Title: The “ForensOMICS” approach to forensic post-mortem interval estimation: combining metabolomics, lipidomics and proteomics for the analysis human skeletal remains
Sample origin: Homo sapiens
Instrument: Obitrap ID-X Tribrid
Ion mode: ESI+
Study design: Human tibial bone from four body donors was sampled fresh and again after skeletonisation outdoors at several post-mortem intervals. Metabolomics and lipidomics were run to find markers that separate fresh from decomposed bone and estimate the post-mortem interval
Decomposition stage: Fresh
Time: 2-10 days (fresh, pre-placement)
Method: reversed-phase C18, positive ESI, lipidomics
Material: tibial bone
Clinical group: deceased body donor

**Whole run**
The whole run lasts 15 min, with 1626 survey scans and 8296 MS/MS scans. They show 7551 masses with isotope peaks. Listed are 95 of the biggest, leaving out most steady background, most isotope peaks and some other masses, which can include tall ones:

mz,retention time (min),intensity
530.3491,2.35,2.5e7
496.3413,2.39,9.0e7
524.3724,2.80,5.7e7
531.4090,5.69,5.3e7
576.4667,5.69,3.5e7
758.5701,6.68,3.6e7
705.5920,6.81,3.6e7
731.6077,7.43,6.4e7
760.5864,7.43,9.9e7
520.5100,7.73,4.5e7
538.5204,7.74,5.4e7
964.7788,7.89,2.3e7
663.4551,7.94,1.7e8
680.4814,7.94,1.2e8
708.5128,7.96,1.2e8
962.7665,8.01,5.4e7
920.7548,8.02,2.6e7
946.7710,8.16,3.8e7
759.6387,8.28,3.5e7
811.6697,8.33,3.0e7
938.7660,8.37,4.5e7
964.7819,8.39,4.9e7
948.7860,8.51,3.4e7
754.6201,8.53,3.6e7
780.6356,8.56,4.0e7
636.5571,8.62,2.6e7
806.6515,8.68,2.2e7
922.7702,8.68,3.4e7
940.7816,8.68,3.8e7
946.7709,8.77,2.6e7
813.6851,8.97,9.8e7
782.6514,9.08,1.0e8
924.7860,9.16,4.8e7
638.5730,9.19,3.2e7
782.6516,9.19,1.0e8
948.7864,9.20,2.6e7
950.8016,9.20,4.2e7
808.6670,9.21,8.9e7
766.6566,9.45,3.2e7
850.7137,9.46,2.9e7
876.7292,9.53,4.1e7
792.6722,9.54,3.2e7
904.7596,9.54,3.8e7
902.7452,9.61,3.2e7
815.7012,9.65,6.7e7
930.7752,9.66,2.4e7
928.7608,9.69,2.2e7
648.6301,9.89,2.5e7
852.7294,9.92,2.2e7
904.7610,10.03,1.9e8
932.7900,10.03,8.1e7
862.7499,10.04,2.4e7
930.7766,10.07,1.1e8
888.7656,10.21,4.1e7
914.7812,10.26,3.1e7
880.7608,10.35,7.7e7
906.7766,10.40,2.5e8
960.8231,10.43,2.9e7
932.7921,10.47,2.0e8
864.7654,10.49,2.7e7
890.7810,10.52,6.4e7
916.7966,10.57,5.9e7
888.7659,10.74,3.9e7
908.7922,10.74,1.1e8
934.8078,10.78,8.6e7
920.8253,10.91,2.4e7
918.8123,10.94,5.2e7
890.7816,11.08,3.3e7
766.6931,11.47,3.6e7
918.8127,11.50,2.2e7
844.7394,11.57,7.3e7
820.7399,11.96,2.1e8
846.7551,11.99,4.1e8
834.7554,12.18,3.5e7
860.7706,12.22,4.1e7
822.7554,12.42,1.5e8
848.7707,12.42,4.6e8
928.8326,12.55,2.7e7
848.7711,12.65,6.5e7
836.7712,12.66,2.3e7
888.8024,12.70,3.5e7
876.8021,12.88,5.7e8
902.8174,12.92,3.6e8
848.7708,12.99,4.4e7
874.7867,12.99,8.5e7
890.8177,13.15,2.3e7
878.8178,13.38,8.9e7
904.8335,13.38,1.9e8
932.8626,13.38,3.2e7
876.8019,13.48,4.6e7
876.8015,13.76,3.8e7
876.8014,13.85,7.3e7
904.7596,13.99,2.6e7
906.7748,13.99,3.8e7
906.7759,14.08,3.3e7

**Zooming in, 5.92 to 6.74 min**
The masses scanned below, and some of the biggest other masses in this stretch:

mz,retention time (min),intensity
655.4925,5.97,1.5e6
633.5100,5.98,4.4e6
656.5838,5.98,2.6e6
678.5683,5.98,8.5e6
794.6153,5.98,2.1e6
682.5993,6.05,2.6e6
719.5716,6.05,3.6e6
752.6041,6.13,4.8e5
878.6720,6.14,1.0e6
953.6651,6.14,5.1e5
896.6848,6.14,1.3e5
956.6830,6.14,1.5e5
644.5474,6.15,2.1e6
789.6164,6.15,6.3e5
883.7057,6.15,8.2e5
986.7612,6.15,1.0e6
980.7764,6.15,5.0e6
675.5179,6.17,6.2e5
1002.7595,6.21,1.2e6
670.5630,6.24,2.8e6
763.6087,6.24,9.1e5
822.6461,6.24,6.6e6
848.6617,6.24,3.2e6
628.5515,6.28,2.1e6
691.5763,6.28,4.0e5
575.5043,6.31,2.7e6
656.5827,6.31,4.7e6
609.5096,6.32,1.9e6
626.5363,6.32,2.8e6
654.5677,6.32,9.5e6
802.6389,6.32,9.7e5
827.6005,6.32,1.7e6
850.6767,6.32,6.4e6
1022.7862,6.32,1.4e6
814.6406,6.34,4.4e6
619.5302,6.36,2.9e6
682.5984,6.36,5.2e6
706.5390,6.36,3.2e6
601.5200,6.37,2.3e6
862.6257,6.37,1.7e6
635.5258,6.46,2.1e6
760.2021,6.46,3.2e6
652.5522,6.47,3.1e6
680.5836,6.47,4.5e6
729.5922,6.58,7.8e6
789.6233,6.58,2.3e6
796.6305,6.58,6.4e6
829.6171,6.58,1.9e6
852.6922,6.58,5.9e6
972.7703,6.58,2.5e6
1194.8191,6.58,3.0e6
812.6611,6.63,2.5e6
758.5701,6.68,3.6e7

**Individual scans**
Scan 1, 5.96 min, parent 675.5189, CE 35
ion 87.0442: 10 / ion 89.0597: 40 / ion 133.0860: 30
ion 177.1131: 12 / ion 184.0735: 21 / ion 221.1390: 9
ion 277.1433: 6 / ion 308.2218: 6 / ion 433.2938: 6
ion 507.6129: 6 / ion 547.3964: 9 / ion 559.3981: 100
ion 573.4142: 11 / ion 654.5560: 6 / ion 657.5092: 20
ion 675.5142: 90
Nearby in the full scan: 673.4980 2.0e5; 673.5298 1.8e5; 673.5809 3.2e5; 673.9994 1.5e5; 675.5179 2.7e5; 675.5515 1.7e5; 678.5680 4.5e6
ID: Best ion formula, uncertain: C39H72NaO7+. Another ion of the same compound would help confirm this. Confidence 0.52.
Peak assignments:
  87.0442: C4H7O2+
  277.1433: C16H21O4+
  433.2938: C24H42NaO5+
  547.3964: C31H56NaO6+
  559.3981: C32H56NaO6+
  573.4142: C33H58NaO6+
  657.5092: C39H70NaO6+ (H2O lost)
  675.5142: C39H72NaO7+ (precursor)

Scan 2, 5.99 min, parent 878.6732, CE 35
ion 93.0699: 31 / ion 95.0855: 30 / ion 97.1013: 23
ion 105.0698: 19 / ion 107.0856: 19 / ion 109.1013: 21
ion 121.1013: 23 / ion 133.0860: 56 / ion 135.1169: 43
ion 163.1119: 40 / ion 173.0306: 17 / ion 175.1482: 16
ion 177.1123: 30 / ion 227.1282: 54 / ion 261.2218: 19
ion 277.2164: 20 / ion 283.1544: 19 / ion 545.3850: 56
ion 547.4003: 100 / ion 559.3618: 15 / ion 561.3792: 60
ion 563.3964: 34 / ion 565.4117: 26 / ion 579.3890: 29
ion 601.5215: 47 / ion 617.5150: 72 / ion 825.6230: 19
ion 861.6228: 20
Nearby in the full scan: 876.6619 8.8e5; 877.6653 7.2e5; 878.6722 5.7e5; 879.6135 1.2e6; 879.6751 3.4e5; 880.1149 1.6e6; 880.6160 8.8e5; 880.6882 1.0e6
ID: Fragments with one fitting formula: 163.1119 C11H15O+, 109.1013 C8H13+, 107.0856 C8H11+, 105.0698 C8H9+, 97.1013 C7H13+, 95.0855 C7H11+, 93.0699 C7H9+.

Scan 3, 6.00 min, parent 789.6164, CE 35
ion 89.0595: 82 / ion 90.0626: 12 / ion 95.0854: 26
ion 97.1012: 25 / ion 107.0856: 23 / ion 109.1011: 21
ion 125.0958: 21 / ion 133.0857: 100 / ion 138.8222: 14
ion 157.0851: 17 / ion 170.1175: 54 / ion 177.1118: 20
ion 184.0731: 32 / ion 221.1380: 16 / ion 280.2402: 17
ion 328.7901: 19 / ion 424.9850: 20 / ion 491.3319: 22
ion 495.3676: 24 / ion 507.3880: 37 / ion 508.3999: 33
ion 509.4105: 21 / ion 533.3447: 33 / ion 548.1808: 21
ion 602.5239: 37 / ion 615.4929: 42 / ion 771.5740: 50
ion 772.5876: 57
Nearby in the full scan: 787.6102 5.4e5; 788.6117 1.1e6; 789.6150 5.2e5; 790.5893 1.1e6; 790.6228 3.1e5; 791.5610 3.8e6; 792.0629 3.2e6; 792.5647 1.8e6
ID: Neutral losses: NH3 to 772.5876. Fragments with one fitting formula: 170.1175 C9H16NO2+, 109.1011 C8H13+, 107.0856 C8H11+, 97.1012 C7H13+, 95.0854 C7H11+, 89.0595 C4H9O2+.

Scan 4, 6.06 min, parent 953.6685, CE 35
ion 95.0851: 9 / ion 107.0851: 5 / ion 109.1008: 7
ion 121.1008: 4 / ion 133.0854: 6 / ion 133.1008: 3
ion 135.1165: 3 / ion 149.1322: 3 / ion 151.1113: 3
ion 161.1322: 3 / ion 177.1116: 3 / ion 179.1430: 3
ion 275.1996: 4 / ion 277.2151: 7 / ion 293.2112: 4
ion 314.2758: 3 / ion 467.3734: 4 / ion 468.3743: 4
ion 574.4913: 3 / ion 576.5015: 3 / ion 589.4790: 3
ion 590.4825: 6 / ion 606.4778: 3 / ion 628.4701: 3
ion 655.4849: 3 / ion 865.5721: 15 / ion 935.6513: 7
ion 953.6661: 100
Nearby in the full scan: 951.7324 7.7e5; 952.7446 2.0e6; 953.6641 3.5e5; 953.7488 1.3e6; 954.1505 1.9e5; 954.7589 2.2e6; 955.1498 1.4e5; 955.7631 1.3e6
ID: Fragments with one fitting formula: 161.1322 C12H17+, 149.1322 C11H17+, 109.1008 C8H13+, 107.0851 C8H11+, 95.0851 C7H11+. The spectrum may be mixed.

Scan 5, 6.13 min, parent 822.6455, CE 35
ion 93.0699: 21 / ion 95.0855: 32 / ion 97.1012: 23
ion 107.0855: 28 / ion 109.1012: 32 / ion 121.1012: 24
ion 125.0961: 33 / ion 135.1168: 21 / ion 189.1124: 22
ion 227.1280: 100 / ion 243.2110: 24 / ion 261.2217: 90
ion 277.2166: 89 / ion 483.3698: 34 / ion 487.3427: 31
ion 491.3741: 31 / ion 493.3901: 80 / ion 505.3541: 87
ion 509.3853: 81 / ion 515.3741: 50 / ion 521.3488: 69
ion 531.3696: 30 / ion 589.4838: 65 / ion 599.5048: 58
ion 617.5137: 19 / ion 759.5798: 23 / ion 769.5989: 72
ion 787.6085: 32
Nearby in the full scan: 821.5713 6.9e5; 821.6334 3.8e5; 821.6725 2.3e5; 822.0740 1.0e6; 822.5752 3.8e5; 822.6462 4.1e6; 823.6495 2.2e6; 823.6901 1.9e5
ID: Best ion formula, uncertain: C48H88NO9+.
Peak assignments:
  93.0699: C7H9+
  95.0855: C7H11+
  97.1012: C7H13+
  107.0855: C8H11+
  109.1012: C8H13+
  125.0961: C8H13O+
  189.1124: C9H17O4+
  227.1280: C12H19O4+
  243.2110: C18H27+
  261.2217: C18H29O+
  277.2166: C18H29O2+
  483.3698: C28H51O6+
  491.3741: C30H51O5+
  493.3901: C30H53O5+
  505.3541: C30H49O6+
  509.3853: C30H53O6+
  521.3488: C30H49O7+
  589.4838: C37H65O5+
  599.5048: C39H67O4+
  617.5137: C39H69O5+
  759.5798: C46H79O8+
  769.5989: C48H81O7+ (2 H2O + NH3 lost)
  787.6085: C48H83O8+ (H2O + NH3 lost)

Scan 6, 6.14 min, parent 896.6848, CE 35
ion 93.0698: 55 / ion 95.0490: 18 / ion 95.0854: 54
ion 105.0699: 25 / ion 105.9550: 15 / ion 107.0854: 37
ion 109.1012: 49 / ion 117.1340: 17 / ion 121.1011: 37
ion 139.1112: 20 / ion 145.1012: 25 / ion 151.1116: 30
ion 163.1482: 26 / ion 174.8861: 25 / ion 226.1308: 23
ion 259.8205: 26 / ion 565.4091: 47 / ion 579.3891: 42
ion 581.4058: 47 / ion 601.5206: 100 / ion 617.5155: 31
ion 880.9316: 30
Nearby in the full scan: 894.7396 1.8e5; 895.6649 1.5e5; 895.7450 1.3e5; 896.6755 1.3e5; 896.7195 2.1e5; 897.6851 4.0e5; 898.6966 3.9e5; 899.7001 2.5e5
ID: Fragments with one fitting formula: 163.1482 C12H19+, 151.1116 C10H15O+, 145.1012 C11H13+, 109.1012 C8H13+, 107.0854 C8H11+, 105.0699 C8H9+, 95.0854 C7H11+, 95.0490 C6H7O+, 93.0698 C7H9+.

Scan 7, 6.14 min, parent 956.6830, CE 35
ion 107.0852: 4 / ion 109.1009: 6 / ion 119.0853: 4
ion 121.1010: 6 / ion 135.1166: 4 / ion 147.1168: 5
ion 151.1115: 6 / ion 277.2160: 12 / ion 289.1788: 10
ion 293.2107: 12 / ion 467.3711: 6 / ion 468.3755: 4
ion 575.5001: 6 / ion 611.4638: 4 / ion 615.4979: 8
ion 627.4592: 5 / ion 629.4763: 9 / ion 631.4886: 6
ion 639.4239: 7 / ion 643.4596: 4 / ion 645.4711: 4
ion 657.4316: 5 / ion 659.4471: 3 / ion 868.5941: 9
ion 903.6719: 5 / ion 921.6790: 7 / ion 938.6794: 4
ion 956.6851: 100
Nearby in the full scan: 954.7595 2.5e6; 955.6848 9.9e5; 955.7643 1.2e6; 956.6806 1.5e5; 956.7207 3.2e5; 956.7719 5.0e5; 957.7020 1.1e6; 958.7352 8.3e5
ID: Fragments with one fitting formula: 147.1168 C11H15+, 119.0853 C9H11+, 109.1009 C8H13+, 107.0852 C8H11+. The spectrum may be mixed.

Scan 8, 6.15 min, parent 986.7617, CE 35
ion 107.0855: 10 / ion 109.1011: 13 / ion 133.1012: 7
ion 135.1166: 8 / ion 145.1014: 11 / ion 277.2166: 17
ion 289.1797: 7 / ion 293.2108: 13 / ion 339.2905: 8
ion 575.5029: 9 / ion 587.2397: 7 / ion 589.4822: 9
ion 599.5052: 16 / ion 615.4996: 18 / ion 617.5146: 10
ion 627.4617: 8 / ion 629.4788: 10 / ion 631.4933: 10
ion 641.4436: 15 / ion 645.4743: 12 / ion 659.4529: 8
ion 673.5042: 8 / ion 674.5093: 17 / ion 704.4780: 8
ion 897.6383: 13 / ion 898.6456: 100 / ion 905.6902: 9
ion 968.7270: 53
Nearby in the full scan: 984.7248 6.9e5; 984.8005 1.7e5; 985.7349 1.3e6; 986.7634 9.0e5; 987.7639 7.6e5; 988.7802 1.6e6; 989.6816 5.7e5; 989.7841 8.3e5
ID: Fragments with one fitting formula: 145.1014 C11H13+, 109.1011 C8H13+, 107.0855 C8H11+.

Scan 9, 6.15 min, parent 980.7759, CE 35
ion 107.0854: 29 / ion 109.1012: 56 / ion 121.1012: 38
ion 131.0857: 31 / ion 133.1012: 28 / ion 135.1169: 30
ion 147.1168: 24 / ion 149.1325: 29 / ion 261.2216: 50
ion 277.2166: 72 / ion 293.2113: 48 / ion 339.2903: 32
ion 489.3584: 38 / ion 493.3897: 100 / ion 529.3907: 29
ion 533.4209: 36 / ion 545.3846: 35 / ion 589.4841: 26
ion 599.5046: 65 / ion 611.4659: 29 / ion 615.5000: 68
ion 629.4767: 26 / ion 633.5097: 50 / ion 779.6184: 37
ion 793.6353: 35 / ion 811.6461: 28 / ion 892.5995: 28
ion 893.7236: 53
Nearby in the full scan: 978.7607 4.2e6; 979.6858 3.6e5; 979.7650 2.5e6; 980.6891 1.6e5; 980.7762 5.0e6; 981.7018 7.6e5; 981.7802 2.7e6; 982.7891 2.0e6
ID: Fragments with one fitting formula: 149.1325 C11H17+, 147.1168 C11H15+, 131.0857 C10H11+, 109.1012 C8H13+, 107.0854 C8H11+.

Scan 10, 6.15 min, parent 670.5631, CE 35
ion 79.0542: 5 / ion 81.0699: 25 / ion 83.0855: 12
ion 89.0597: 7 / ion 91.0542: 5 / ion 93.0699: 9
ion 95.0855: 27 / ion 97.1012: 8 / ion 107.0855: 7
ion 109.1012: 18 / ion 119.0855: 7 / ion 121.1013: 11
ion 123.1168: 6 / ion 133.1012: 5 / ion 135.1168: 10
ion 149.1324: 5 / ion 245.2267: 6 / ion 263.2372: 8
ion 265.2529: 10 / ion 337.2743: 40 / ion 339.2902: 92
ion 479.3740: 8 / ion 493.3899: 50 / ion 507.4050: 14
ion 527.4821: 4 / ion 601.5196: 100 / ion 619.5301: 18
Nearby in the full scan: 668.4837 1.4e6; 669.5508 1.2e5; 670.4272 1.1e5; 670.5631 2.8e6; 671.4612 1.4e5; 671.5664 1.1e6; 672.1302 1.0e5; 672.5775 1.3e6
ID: Ion formula C39H76NO7+; adduct and structure open. Confidence 0.91.
Peak assignments:
  79.0542: C6H7+
  81.0699: C6H9+
  83.0855: C6H11+
  91.0542: C7H7+
  93.0699: C7H9+
  95.0855: C7H11+
  97.1012: C7H13+
  107.0855: C8H11+
  109.1012: C8H13+
  119.0855: C9H11+
  123.1168: C9H15+
  149.1324: C11H17+
  245.2267: C18H29+
  263.2372: C18H31O+
  265.2529: C18H33O+
  337.2743: C21H37O3+
  339.2902: C21H39O3+
  527.4821: C36H63O2+

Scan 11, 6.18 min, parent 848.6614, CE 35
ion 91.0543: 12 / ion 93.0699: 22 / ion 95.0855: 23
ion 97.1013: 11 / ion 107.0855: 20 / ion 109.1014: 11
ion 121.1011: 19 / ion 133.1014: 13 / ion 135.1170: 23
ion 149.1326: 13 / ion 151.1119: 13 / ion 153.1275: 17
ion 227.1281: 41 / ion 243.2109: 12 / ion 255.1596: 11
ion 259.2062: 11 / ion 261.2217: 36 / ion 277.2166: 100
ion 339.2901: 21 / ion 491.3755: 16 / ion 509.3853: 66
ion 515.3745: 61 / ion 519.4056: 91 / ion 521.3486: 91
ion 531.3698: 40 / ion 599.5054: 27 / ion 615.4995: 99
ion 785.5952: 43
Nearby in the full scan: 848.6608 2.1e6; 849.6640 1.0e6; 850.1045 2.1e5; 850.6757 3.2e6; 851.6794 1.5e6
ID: Best ion formula, uncertain: C50H90NO9+.
Peak assignments:
  91.0543: C7H7+
  93.0699: C7H9+
  95.0855: C7H11+
  97.1013: C7H13+
  107.0855: C8H11+
  109.1014: C8H13+
  149.1326: C11H17+
  151.1119: C10H15O+
  153.1275: C10H17O+
  227.1281: C12H19O4+
  243.2109: C18H27+
  255.1596: C14H23O4+
  259.2062: C18H27O+
  261.2217: C18H29O+
  277.2166: C18H29O2+
  339.2901: C21H39O3+
  509.3853: C30H53O6+
  515.3745: C32H51O5+
  519.4056: C32H55O5+
  521.3486: C30H49O7+
  531.3698: C32H51O6+
  599.5054: C39H67O4+
  615.4995: C39H67O5+
  785.5952: C48H81O8+

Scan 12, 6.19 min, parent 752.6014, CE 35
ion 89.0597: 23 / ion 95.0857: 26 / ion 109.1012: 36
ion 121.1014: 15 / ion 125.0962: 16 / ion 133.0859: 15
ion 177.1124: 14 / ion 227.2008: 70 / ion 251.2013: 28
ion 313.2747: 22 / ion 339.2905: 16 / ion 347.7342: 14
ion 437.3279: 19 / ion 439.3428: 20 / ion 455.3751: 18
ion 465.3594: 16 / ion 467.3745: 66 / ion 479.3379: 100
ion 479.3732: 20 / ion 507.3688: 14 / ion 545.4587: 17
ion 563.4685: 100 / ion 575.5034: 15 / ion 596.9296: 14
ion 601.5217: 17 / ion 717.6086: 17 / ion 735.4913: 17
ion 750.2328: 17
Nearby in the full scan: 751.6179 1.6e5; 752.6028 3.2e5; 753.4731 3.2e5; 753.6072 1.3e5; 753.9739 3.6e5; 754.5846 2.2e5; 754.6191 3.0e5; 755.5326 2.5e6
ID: Best ion formula, uncertain: C44H82NO8+.
Peak assignments:
  95.0857: C7H11+
  109.1012: C8H13+
  125.0962: C8H13O+
  227.2008: C14H27O2+
  251.2013: C16H27O2+
  313.2747: C19H37O3+
  339.2905: C21H39O3+
  437.3279: C26H45O5+
  439.3428: C26H47O5+
  455.3751: C27H51O5+
  465.3594: C28H49O5+
  467.3745: C28H51O5+
  479.3379: C28H47O6+
  479.3732: C29H51O5+
  507.3688: C30H51O6+
  545.4587: C35H61O4+
  563.4685: C35H63O5+
  575.5034: C37H67O4+

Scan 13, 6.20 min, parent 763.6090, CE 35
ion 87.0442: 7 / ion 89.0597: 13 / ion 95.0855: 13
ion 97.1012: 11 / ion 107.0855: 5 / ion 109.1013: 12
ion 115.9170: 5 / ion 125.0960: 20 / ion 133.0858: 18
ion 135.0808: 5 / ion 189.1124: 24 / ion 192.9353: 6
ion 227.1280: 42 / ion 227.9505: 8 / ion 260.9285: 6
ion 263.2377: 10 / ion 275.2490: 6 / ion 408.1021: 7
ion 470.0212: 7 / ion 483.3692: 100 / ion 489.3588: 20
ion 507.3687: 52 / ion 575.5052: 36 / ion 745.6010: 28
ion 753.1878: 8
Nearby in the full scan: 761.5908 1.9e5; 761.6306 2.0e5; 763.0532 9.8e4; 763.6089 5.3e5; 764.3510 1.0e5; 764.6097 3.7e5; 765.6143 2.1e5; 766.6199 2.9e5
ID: Best ion formula, uncertain: C46H83O8+.
Peak assignments:
  87.0442: C4H7O2+
  95.0855: C7H11+
  97.1012: C7H13+
  107.0855: C8H11+
  109.1013: C8H13+
  125.0960: C8H13O+
  135.0808: C9H11O+
  189.1124: C9H17O4+
  227.1280: C12H19O4+
  263.2377: C18H31O+
  483.3692: C28H51O6+
  489.3588: C30H49O5+
  507.3687: C30H51O6+
  575.5052: C37H67O4+
  745.6010: C46H81O7+ (H2O lost)

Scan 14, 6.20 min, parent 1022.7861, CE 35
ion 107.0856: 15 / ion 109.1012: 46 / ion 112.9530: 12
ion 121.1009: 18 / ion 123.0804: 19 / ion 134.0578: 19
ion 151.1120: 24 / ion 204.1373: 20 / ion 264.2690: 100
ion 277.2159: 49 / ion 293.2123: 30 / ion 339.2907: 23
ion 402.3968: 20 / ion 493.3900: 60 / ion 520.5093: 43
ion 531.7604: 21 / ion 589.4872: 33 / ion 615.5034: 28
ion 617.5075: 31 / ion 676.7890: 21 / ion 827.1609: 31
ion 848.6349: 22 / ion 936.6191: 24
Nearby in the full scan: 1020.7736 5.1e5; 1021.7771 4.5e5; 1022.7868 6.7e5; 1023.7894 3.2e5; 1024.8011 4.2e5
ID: Fragments with one fitting formula: 151.1120 C10H15O+, 123.0804 C8H11O+, 109.1012 C8H13+, 107.0856 C8H11+.

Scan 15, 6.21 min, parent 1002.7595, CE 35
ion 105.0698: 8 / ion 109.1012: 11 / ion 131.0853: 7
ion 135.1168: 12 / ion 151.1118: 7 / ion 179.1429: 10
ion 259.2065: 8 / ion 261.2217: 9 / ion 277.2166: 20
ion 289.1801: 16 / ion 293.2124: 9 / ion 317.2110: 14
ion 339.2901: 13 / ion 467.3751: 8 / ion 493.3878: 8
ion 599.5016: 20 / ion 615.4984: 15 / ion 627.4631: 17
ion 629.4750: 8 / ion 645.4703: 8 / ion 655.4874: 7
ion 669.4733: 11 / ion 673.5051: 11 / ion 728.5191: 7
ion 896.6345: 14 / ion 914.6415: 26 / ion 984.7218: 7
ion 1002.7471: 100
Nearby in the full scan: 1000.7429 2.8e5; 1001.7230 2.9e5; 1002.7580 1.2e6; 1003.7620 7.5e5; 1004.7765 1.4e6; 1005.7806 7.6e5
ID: Fragments with one fitting formula: 151.1118 C10H15O+, 131.0853 C10H11+, 109.1012 C8H13+, 105.0698 C8H9+.

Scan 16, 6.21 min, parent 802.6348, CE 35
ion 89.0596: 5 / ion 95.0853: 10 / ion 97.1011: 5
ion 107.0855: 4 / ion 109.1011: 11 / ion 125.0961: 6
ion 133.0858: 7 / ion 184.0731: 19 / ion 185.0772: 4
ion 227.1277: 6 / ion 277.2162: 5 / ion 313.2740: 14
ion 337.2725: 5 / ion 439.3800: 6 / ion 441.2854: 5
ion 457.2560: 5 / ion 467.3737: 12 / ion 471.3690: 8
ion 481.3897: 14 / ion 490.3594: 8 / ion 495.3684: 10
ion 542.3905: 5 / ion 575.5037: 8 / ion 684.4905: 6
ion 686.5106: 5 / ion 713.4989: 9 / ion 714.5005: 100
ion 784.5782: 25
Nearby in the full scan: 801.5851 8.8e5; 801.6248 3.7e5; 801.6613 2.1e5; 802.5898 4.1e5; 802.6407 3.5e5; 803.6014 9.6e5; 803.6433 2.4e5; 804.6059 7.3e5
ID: Best ion formula, uncertain: C45H89NO8P+. This scan alone may not settle the call. The spectrum may be mixed.

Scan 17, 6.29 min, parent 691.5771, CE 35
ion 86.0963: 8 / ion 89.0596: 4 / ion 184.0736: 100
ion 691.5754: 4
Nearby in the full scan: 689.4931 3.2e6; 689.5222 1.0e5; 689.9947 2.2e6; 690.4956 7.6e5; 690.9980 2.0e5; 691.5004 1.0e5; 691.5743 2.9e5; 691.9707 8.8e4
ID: C38H80N2O6P+; most likely C38H79N2O6P as [M+H]+. No structure assigned. Confidence 0.92. Class: Sphingolipids.
Peak assignments:
  86.0963: C5H12N+
  184.0736: C5H15NO4P+
  691.5754: C38H80N2O6P+ (precursor)

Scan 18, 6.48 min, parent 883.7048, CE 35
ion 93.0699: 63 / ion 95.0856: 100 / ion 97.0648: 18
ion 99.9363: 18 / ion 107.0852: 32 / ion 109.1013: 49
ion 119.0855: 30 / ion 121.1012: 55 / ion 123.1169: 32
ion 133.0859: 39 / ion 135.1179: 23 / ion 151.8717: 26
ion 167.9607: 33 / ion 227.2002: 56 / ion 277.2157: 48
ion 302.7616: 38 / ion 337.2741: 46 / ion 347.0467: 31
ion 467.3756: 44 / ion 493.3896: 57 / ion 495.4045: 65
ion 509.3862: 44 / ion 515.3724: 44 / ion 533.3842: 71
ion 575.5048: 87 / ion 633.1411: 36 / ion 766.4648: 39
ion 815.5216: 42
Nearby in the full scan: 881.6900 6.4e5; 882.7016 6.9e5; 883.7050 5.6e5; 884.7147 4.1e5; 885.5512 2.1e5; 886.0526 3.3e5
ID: Fragments with one fitting formula: 123.1169 C9H15+, 119.0855 C9H11+, 109.1013 C8H13+, 107.0852 C8H11+, 97.0648 C6H9O+, 95.0856 C7H11+, 93.0699 C7H9+.

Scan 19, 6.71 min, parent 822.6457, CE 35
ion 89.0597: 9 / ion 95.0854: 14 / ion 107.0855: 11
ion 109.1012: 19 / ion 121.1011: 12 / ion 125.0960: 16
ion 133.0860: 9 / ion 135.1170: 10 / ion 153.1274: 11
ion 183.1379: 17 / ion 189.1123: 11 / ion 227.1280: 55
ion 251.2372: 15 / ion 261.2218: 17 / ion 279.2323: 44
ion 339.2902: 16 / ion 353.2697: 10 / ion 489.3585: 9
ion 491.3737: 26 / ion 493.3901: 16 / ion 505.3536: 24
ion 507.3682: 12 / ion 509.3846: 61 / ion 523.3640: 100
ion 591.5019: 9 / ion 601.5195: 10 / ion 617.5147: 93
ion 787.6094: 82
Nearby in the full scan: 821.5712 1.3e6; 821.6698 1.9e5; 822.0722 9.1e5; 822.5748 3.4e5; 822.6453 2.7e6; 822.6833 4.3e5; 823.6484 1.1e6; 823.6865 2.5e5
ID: Best ion formula, uncertain: C48H88NO9+.
Peak assignments:
  95.0854: C7H11+
  107.0855: C8H11+
  109.1012: C8H13+
  125.0960: C8H13O+
  153.1274: C10H17O+
  183.1379: C11H19O2+
  189.1123: C9H17O4+
  227.1280: C12H19O4+
  251.2372: C17H31O+
  261.2218: C18H29O+
  279.2323: C18H31O2+
  339.2902: C21H39O3+
  353.2697: C21H37O4+
  489.3585: C30H49O5+
  491.3737: C30H51O5+
  493.3901: C30H53O5+
  505.3536: C30H49O6+
  507.3682: C30H51O6+
  509.3846: C30H53O6+
  523.3640: C30H51O7+
  601.5195: C39H69O4+
  617.5147: C39H69O5+
  787.6094: C48H83O8+ (H2O + NH3 lost)

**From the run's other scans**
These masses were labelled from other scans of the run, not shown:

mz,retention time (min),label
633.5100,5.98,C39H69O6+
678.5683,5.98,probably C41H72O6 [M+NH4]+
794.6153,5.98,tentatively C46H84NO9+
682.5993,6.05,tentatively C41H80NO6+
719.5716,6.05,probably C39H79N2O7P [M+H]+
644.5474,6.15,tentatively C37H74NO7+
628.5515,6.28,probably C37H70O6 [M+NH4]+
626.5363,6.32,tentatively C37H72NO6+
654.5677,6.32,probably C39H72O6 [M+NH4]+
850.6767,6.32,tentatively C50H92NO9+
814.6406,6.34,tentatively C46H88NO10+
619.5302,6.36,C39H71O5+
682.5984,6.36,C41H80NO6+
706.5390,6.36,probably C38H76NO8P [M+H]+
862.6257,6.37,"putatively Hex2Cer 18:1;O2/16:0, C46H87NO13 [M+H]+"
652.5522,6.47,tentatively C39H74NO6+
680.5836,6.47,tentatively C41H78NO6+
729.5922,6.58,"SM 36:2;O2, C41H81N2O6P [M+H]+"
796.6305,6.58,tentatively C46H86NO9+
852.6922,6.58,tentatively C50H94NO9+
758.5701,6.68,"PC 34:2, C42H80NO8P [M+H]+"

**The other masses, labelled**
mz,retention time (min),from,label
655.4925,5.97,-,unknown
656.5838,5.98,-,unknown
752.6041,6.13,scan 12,tentatively C44H82NO8+
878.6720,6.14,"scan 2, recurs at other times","unknown (perhaps background, or a peak's tail)"
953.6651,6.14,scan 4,unknown
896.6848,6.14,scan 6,unknown
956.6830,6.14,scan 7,unknown
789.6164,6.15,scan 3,unknown
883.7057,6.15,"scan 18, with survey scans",probably an isotope peak of 882.7014
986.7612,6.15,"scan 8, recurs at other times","unknown (perhaps background, or a peak's tail)"
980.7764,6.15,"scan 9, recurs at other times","unknown (perhaps background, or a peak's tail)"
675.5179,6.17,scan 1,tentatively C39H72NaO7+
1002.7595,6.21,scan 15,unknown
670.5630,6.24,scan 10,C39H76NO7+
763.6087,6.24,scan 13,tentatively C46H83O8+
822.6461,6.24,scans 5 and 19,tentatively C48H88NO9+
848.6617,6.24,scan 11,tentatively C50H90NO9+
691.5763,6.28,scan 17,probably C38H79N2O6P [M+H]+
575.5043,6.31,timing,probably [M+H-2H2O]+ of the molecule that gives 628.5515 (C37H70O6)
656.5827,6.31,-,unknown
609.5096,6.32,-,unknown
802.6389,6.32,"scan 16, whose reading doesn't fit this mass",unknown
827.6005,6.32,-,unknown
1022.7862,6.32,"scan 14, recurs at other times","unknown (perhaps background, or a peak's tail)"
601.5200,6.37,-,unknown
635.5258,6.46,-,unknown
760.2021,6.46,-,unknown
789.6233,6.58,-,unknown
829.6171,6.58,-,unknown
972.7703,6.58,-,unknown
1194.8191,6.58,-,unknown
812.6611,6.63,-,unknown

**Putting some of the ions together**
- At 6.28 min, 2 masses probably come from one molecule, C37H70O6: 628.5515 [M+NH4]+ and 575.5043 [M+H-2H2O]+.